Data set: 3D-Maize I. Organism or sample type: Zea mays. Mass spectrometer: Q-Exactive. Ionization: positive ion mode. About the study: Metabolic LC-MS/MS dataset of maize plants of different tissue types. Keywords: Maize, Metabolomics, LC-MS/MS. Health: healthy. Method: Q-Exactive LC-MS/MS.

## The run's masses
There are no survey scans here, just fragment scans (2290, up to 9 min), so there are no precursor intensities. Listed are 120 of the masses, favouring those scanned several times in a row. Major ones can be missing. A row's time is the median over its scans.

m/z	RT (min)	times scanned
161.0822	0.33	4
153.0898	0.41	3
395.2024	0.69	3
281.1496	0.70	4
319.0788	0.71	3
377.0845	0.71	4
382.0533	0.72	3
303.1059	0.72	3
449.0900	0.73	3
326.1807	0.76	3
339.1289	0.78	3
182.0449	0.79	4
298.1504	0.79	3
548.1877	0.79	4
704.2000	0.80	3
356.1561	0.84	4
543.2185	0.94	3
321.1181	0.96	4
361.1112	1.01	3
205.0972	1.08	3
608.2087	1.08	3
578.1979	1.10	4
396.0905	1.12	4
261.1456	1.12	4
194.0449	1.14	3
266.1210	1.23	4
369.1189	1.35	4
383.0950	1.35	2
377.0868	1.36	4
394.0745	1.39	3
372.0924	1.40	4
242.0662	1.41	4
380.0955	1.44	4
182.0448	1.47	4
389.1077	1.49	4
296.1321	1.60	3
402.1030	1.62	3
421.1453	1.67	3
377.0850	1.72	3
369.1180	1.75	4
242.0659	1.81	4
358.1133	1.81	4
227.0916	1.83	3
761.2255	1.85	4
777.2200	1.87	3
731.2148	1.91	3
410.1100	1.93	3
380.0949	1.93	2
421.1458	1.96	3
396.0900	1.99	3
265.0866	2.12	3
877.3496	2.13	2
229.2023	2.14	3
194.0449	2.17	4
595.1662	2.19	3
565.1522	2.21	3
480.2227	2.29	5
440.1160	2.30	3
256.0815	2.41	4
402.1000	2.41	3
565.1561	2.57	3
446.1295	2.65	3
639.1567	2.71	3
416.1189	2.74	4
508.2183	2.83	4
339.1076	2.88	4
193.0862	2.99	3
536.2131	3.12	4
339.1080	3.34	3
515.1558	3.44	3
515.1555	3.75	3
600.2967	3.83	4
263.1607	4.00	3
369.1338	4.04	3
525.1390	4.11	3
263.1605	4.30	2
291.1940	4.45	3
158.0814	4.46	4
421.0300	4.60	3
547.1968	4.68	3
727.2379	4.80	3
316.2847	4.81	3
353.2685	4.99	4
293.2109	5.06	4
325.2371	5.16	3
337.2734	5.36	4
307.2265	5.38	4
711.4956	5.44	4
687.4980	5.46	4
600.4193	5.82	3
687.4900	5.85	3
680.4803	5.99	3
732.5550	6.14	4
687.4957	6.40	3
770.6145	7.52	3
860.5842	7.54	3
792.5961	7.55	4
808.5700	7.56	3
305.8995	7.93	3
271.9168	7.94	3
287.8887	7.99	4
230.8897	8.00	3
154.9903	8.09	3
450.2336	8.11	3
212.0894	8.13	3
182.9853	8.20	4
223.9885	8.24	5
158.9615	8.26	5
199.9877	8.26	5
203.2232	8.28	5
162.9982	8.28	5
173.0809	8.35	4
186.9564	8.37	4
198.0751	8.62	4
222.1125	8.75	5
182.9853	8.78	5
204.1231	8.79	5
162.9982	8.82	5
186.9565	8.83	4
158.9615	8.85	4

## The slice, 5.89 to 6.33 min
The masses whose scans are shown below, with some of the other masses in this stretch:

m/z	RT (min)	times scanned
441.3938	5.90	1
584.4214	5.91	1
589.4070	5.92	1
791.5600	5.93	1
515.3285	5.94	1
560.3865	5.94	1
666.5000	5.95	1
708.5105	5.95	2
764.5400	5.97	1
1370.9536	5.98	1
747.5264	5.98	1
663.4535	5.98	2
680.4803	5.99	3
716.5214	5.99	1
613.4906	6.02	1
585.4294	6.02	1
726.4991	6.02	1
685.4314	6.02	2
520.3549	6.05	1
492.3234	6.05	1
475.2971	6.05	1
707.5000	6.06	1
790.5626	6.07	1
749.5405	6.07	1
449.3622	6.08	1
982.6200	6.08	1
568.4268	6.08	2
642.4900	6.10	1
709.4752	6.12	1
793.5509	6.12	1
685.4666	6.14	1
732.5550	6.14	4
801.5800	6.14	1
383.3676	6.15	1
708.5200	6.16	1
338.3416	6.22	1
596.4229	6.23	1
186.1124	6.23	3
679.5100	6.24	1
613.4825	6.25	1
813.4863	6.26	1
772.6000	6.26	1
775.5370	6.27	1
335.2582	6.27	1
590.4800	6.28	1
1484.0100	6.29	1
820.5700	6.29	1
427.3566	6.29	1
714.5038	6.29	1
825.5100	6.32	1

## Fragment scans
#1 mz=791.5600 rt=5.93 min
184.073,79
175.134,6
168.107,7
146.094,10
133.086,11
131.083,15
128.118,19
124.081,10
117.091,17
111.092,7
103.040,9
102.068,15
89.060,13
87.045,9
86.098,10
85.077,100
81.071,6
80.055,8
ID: Low-mass fragments fit 133.086 C6H13O3+, 128.118 C6H14N3+, 117.091 C6H13O2+, 111.092 C6H11N2+, 103.040 C4H7O3+, 89.060 C4H9O2+, 87.045 C4H7O2+, 85.077 C4H9N2+, 81.071 C6H9+.

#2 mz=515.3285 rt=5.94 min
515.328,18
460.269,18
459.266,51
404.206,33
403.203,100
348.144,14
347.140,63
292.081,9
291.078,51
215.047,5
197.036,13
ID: Likely formula C31H47O4P ([M+H]+, ion C31H48O4P+). (p = 0.89).
Fragment ions:
197.036 C9H10O3P+
215.047 C9H12O4P+
291.078 C15H16O4P+
347.140 C19H24O4P+
403.203 C23H32O4P+
459.266 C27H40O4P+
515.328 precursor
Candidates for C31H47O4P [M+H]+, with the chance of each:
CC(=O)CP(=O)(Oc1ccc(C(C)(C)C)cc1C(C)(C)C)Oc1ccc(C(C)(C)C)cc1C(C)(C)C (in silico): 0.06
CC(C)(C)c1cc2c(c(C(C)(C)C)c1)OP(=O)(O)Oc1c(cc(C(C)(C)C)cc1C(C)(C)C)CCC2: 0.06
something else: 0.88

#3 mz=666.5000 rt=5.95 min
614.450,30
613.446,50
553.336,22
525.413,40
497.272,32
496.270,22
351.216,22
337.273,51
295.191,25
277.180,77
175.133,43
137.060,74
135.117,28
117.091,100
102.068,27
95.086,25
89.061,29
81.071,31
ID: Low-mass fragments fit 135.117 C10H15+, 117.091 C6H13O2+, 95.086 C7H11+, 81.071 C6H9+.

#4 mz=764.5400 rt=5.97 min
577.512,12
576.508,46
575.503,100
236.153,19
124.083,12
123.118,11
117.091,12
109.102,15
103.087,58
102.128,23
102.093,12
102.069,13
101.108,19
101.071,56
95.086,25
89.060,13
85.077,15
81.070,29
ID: Formula only (level 4): ion C40H79NO10P+; adduct uncertain.
Fragment ions:
81.070 C6H9+
95.086 C7H11+
102.128 C6H16N+
109.102 C8H13+
117.091 C6H13O2+
575.503 C37H67O4+

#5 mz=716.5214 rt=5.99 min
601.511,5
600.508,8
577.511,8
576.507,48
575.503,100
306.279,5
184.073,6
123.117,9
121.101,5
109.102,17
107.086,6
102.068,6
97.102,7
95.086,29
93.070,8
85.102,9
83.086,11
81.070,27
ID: Ion formula C39H75NO8P+; adduct and structure open. (p = 1.00). Likely class: Glycerophospholipids.
Fragment ions:
81.070 C6H9+
83.086 C6H11+
85.102 C6H13+
93.070 C7H9+
95.086 C7H11+
97.102 C7H13+
107.086 C8H11+
109.102 C8H13+
121.101 C9H13+
123.117 C9H15+
184.073 C5H15NO4P+
306.279 C20H36NO+
575.503 C37H67O4+

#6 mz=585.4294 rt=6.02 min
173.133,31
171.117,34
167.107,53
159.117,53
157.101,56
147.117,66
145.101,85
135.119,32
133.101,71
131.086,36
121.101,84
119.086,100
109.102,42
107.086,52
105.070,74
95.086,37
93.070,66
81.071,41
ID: C40H56O3, [M+H]+: Antheraxanthin or an isomer (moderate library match). CC(C=CC=C(C)C=CC1=C(C)CC(O)CC1(C)C)=CC=CC=C(C)C=CC=C(C)C=CC12OC1(C)CC(O)CC2(C)C. Belongs to Lipids and lipid-like molecules / Prenol lipids.
Fragment ions:
93.070 C7H9+
95.086 C7H11+
105.070 C8H9+
107.086 C8H11+
109.102 C8H13+
119.086 C9H11+
121.101 C9H13+
131.086 C10H11+
133.101 C10H13+
145.101 C11H13+
147.117 C11H15+
157.101 C12H13+
159.117 C12H15+
171.117 C13H15+
173.133 C13H17+

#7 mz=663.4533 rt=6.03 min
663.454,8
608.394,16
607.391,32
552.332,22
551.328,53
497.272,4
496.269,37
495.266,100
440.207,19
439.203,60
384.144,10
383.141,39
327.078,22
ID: Tris(2,4-di-tert-butylphenyl)phosphate, C42H63O4P, [M+H]+, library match (level 2). SMILES CC(C)(C)c1ccc(OP(=O)(Oc2ccc(C(C)(C)C)cc2C(C)(C)C)Oc2ccc(C(C)(C)C)cc2C(C)(C)C)c(C(C)(C)C)c1. Class: Organic phosphoric acids and derivatives.
Fragment ions:
327.078 C18H16O4P+
383.141 C22H24O4P+
439.203 C26H32O4P+
495.266 C30H40O4P+
551.328 C34H48O4P+
607.391 C38H56O4P+
663.454 precursor

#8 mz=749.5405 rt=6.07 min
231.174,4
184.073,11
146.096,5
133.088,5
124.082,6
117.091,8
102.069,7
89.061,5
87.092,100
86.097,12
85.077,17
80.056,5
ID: Low-mass fragments fit 117.091 C6H13O2+, 87.092 C4H11N2+, 86.097 C5H12N+, 85.077 C4H9N2+.

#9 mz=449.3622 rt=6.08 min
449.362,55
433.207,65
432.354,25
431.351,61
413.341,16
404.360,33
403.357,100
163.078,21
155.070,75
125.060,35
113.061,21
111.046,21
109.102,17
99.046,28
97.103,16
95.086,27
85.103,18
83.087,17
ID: Mass differences fit 2 H2O to 413.341, CH2O2 to 403.357. Low-mass fragments fit 125.060 C7H9O2+, 109.102 C8H13+, 95.086 C7H11+.

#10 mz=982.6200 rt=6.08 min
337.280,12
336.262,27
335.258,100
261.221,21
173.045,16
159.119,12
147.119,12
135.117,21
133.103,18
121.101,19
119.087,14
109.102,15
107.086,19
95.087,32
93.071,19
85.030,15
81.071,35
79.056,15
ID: Low-mass fragments fit 135.117 C10H15+, 121.101 C9H13+, 109.102 C8H13+, 107.086 C8H11+, 81.071 C6H9+.

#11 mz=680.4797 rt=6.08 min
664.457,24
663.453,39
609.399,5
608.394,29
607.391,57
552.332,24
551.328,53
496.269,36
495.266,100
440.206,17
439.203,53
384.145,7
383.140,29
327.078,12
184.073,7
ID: Elutes with scan 7, and together they fit one molecule, C42H63O4P, as [M+H]+ there and [M+NH4]+ here. [M+NH4]+ of C42H63O4P, probably Tris(2,4-di-tert-butylphenyl)phosphate, CC(C)(C)c1ccc(OP(=O)(Oc2ccc(C(C)(C)C)cc2C(C)(C)C)Oc2ccc(C(C)(C)C)cc2C(C)(C)C)c(C(C)(C)C)c1. (p = 0.85). Likely class: Organic phosphoric acids and derivatives.
Fragment ions:
184.073 C5H15NO4P+
383.140 C22H24O4P+
439.203 C26H32O4P+
495.266 C30H40O4P+
551.328 C34H48O4P+
607.391 C38H56O4P+
663.453 C42H64O4P+
Candidates for C42H63O4P [M+NH4]+, with the chance of each:
Tris(2,4-di-tert-butylphenyl)phosphate, CC(C)(C)c1ccc(OP(=O)(Oc2ccc(C(C)(C)C)cc2C(C)(C)C)Oc2ccc(C(C)(C)C)cc2C(C)(C)C)c(C(C)(C)C)c1: 0.85
something else: 0.15

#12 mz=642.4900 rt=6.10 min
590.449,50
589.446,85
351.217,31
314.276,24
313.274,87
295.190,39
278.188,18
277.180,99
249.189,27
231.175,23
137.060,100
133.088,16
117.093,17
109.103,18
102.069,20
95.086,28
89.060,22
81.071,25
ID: Low-mass fragments fit 95.086 C7H11+, 89.060 C4H9O2+, 81.071 C6H9+. Often a marker: 89.060 (polyethylene glycol unit); isomers are possible.

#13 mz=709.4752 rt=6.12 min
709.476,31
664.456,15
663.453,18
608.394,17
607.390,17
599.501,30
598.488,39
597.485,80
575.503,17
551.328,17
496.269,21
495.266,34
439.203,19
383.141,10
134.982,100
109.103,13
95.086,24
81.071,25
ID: [M+Na]+ of C38H71O8P; probably CCCCCC=CCC=CCCCCCCCC(=O)OC(COC(=O)CCCCCCCCCCCCCCC)COP(=O)(O)OC or a near isomer. (p = 0.87). Likely class: Glycerophospholipids.
Fragment ions:
81.071 C6H9+
95.086 C7H11+
134.982 CH5NaO4P+
599.501 C37H68NaO4+
709.476 precursor
Candidates for C38H71O8P [M+Na]+, with the chance of each:
CCCCCC=CCC=CCCCCCCCC(=O)OC(COC(=O)CCCCCCCCCCCCCCC)COP(=O)(O)OC: 0.08
CCCCCC=CCC=CCCCCCCCCCC(=O)OC(COC(=O)CCCCCCCCCCCCC)COP(=O)(O)OC: 0.04
CCCCCCC=CCC=CCCCCCCCC(=O)OC(COC(=O)CCCCCCCCCCCCCC)COP(=O)(O)OC: 0.04
something else: 0.84

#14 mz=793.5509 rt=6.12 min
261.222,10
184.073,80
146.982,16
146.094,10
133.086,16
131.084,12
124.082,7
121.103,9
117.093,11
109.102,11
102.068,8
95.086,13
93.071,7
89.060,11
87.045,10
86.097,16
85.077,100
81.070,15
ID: Low-mass fragments fit 133.086 C6H13O3+, 109.102 C8H13+, 95.086 C7H11+, 89.060 C4H9O2+, 86.097 C5H12N+, 85.077 C4H9N2+, 81.070 C6H9+. Often a marker: 133.086 (polyethylene glycol unit); isomers are possible.

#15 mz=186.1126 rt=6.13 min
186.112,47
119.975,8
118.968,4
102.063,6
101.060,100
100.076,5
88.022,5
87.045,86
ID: Ion formula C9H16NO3+; adduct and structure open. (p = 0.99).
Fragment ions:
87.045 C4H7O2+
100.076 C5H10NO+
101.060 C5H9O2+
186.112 precursor

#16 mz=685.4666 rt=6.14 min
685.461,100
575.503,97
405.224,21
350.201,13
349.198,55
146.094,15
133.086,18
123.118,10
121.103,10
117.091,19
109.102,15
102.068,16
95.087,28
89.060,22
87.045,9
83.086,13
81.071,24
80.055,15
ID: Low-mass fragments fit 133.086 C6H13O3+, 117.091 C6H13O2+, 109.102 C8H13+, 89.060 C4H9O2+, 83.086 C6H11+. Often a marker: 133.086 (polyethylene glycol unit), 89.060 (polyethylene glycol unit); isomers are possible.

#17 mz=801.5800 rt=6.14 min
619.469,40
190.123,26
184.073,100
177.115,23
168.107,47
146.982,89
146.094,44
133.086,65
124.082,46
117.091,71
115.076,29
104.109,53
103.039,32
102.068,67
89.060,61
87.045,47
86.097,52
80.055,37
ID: Low-mass fragments fit 133.086 C6H13O3+, 117.091 C6H13O2+, 115.076 C6H11O2+, 103.039 C4H7O3+, 89.060 C4H9O2+, 87.045 C4H7O2+, 86.097 C5H12N+. Often a marker: 133.086 (polyethylene glycol unit), 89.060 (polyethylene glycol unit); isomers are possible.

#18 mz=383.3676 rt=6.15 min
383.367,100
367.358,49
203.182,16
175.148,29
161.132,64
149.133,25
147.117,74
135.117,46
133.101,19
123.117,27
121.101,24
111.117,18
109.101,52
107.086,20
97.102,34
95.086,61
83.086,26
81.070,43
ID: Ion formula C28H47+; adduct and structure open. (p = 1.00). Likely class: Steroids and steroid derivatives.
Fragment ions:
81.070 C6H9+
83.086 C6H11+
95.086 C7H11+
97.102 C7H13+
107.086 C8H11+
109.101 C8H13+
111.117 C8H15+
121.101 C9H13+
123.117 C9H15+
133.101 C10H13+
135.117 C10H15+
147.117 C11H15+
149.133 C11H17+
161.132 C12H17+
175.148 C13H19+
383.367 precursor
Candidates, with the chance of each:
Campesterol, CC(C)C(C)CCC(C)C1CCC2C3CC=C4CC(O)CCC4(C)C3CCC12C as [M+H-H2O]+: 0.26
6alpha-hydroxycampestanol, CC(C)C(C)CCC(C)C1CCC2C3CC(O)C4CC(O)CCC4(C)C3CCC12C as [M+H-2H2O]+: 0.04
something else: 0.70

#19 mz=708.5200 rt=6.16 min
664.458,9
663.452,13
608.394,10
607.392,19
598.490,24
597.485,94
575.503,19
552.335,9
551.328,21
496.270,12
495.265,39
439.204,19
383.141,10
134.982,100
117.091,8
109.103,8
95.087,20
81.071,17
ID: Best ion formula, uncertain: C44H70NO6+.

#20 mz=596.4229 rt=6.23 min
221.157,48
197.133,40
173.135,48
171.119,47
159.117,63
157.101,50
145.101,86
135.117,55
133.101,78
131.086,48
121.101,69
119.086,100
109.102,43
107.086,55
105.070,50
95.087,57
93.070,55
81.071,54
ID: Low-mass fragments fit 159.117 C12H15+, 157.101 C12H13+, 145.101 C11H13+, 135.117 C10H15+, 133.101 C10H13+, 131.086 C10H11+, 121.101 C9H13+, 119.086 C9H11+, 109.102 C8H13+, 107.086 C8H11+, 105.070 C8H9+, 93.070 C7H9+, 81.071 C6H9+.

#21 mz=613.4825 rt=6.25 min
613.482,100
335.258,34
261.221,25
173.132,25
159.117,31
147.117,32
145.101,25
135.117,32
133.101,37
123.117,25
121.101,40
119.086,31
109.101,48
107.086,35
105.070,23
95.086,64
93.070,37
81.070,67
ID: Likely formula C39H64O5 ([M+H]+, ion C39H65O5+). (p = 0.96). Likely class: Glycerolipids.
Fragment ions:
81.070 C6H9+
93.070 C7H9+
95.086 C7H11+
105.070 C8H9+
107.086 C8H11+
109.101 C8H13+
119.086 C9H11+
121.101 C9H13+
123.117 C9H15+
133.101 C10H13+
135.117 C10H15+
145.101 C11H13+
147.117 C11H15+
159.117 C12H15+
173.132 C13H17+
261.221 C18H29O+
335.258 C21H35O3+
613.482 precursor

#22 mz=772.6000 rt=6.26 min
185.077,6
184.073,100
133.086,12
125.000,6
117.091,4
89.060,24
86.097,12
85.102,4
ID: Low-mass fragments fit 133.086 C6H13O3+, 89.060 C4H9O2+, 86.097 C5H12N+. Often a marker: 89.060 (polyethylene glycol unit); isomers are possible.

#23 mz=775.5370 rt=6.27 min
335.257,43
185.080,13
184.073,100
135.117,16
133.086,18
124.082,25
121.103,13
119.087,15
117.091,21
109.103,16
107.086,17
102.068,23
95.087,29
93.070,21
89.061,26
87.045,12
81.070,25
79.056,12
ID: Low-mass fragments fit 135.117 C10H15+, 133.086 C6H13O3+, 117.091 C6H13O2+, 107.086 C8H11+, 93.070 C7H9+, 81.070 C6H9+. Often a marker: 133.086 (polyethylene glycol unit); isomers are possible.

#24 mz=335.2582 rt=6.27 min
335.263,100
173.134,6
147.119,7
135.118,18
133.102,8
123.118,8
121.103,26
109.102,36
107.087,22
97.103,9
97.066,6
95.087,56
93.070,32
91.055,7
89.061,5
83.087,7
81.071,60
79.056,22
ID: Low-mass fragments fit 109.102 C8H13+, 93.070 C7H9+, 81.071 C6H9+.

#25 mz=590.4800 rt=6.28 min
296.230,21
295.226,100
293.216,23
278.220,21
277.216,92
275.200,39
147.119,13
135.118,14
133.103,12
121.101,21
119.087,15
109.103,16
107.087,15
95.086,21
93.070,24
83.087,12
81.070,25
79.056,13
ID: Low-mass fragments fit 121.101 C9H13+, 95.086 C7H11+, 93.070 C7H9+, 81.070 C6H9+.

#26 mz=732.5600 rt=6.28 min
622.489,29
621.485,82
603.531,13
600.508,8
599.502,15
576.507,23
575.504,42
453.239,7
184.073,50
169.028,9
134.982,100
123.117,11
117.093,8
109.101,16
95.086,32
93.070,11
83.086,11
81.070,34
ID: Low-mass fragments fit 123.117 C9H15+, 109.101 C8H13+, 95.086 C7H11+, 93.070 C7H9+, 83.086 C6H11+, 81.070 C6H9+.

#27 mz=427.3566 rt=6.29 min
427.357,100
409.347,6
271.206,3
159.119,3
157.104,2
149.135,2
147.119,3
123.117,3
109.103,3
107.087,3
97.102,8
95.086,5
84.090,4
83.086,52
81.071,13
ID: Likely formula C29H46O2 ([M+H]+, ion C29H47O2+). (p = 0.93). Likely class: Steroids and steroid derivatives.
Fragment ions:
81.071 C6H9+
83.086 C6H11+
95.086 C7H11+
97.102 C7H13+
123.117 C9H15+
271.206 C19H27O+
409.347 C29H45O+
427.357 precursor
Candidates for C29H46O2 [M+H]+, with the chance of each:
7-Oxostigmasterol, CCC(C=CC(C)C1CCC2C3C(=O)C=C4CC(O)CCC4(C)C3CCC12C)C(C)C: 0.16
6-Hydroxystigmasta-4,22-dien-3-one, CCC(C=CC(C)C1CCC2C3CC(O)C4=CC(=O)CCC4(C)C3CCC12C)C(C)C: 0.13
CCC(C=CC(C)C1CCC2C3CC(=O)C4CC5OC5CC4(C)C3CCC12C)C(C)C: 0.10
something else: 0.61

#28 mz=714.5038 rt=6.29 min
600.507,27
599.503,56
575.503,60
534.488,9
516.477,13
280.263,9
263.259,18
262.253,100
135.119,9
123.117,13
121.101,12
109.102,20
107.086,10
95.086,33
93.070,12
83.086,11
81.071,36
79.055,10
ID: Best ion formula, uncertain: C39H73NO8P+. This scan alone may not settle the call. (p = 0.62).
Fragment ions:
79.055 C6H7+
81.071 C6H9+
83.086 C6H11+
93.070 C7H9+
95.086 C7H11+
107.086 C8H11+
109.102 C8H13+
121.101 C9H13+
123.117 C9H15+
262.253 C18H32N+
280.263 C18H34NO+
516.477 C34H62NO2+
534.488 C34H64NO3+
575.503 C37H67O4+

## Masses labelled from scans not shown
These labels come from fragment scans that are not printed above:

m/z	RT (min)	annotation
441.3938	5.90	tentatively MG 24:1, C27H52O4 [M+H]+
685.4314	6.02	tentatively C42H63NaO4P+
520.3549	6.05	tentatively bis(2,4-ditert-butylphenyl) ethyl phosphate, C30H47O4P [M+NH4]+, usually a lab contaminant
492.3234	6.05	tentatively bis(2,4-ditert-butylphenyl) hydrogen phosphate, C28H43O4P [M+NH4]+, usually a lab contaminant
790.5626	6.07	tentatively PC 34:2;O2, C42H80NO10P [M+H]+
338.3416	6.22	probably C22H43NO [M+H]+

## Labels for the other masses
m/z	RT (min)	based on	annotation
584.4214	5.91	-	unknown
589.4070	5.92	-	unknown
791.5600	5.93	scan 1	unknown
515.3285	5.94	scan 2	probably C31H47O4P [M+H]+
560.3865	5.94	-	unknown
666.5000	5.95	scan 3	unknown
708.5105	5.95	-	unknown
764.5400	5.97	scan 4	C40H79NO10P+
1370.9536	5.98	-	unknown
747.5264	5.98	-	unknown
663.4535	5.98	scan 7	putatively Tris(2,4-di-tert-butylphenyl)phosphate, C42H63O4P [M+H]+, usually a lab contaminant
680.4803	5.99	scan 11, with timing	probably [M+NH4]+ of the molecule that gives 663.4535 (putatively Tris(2,4-di-tert-butylphenyl)phosphate), usually a lab contaminant
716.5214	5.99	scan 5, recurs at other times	C39H75NO8P+ (perhaps background, or a peak's tail)
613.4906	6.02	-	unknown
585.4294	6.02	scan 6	tentatively Antheraxanthin or an isomer, C40H56O3 [M+H]+
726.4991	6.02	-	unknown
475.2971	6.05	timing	probably [M+H]+ of the molecule that gives 492.3234 (C28H43O4P), usually a lab contaminant
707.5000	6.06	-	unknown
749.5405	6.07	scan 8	unknown
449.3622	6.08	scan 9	unknown
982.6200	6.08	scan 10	unknown
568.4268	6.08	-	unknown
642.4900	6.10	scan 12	unknown
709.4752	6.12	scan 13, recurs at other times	likely CCCCCC=CCC=CCCCCCCCC(=O)OC(COC(=O)CCCCCCCCCCCCCCC)COP(=O)(O)OC or an isomer, C38H71O8P [M+Na]+ (perhaps background, or a peak's tail)
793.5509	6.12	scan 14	unknown
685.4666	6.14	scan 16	unknown
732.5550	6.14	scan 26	unknown
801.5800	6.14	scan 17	unknown
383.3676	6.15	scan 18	C28H47+
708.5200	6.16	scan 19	tentatively C44H70NO6+
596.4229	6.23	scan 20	unknown
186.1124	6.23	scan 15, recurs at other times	C9H16NO3+ (perhaps background, or a peak's tail)
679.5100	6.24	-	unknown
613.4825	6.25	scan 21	probably C39H64O5 [M+H]+
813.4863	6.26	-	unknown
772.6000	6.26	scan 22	unknown
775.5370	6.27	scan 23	unknown
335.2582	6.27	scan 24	unknown
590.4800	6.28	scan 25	unknown
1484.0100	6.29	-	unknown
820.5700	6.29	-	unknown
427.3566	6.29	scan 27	probably C29H46O2 [M+H]+
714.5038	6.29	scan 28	tentatively C39H73NO8P+
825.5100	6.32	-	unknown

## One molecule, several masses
- At 5.98 min, 2 masses probably come from one molecule, putatively Tris(2,4-di-tert-butylphenyl)phosphate (C42H63O4P), usually a lab contaminant: 663.4535 [M+H]+ and 680.4803 [M+NH4]+.
- At 6.05 min, 2 masses probably come from one molecule, tentatively bis(2,4-ditert-butylphenyl) hydrogen phosphate (C28H43O4P), usually a lab contaminant: 492.3234 [M+NH4]+ and 475.2971 [M+H]+.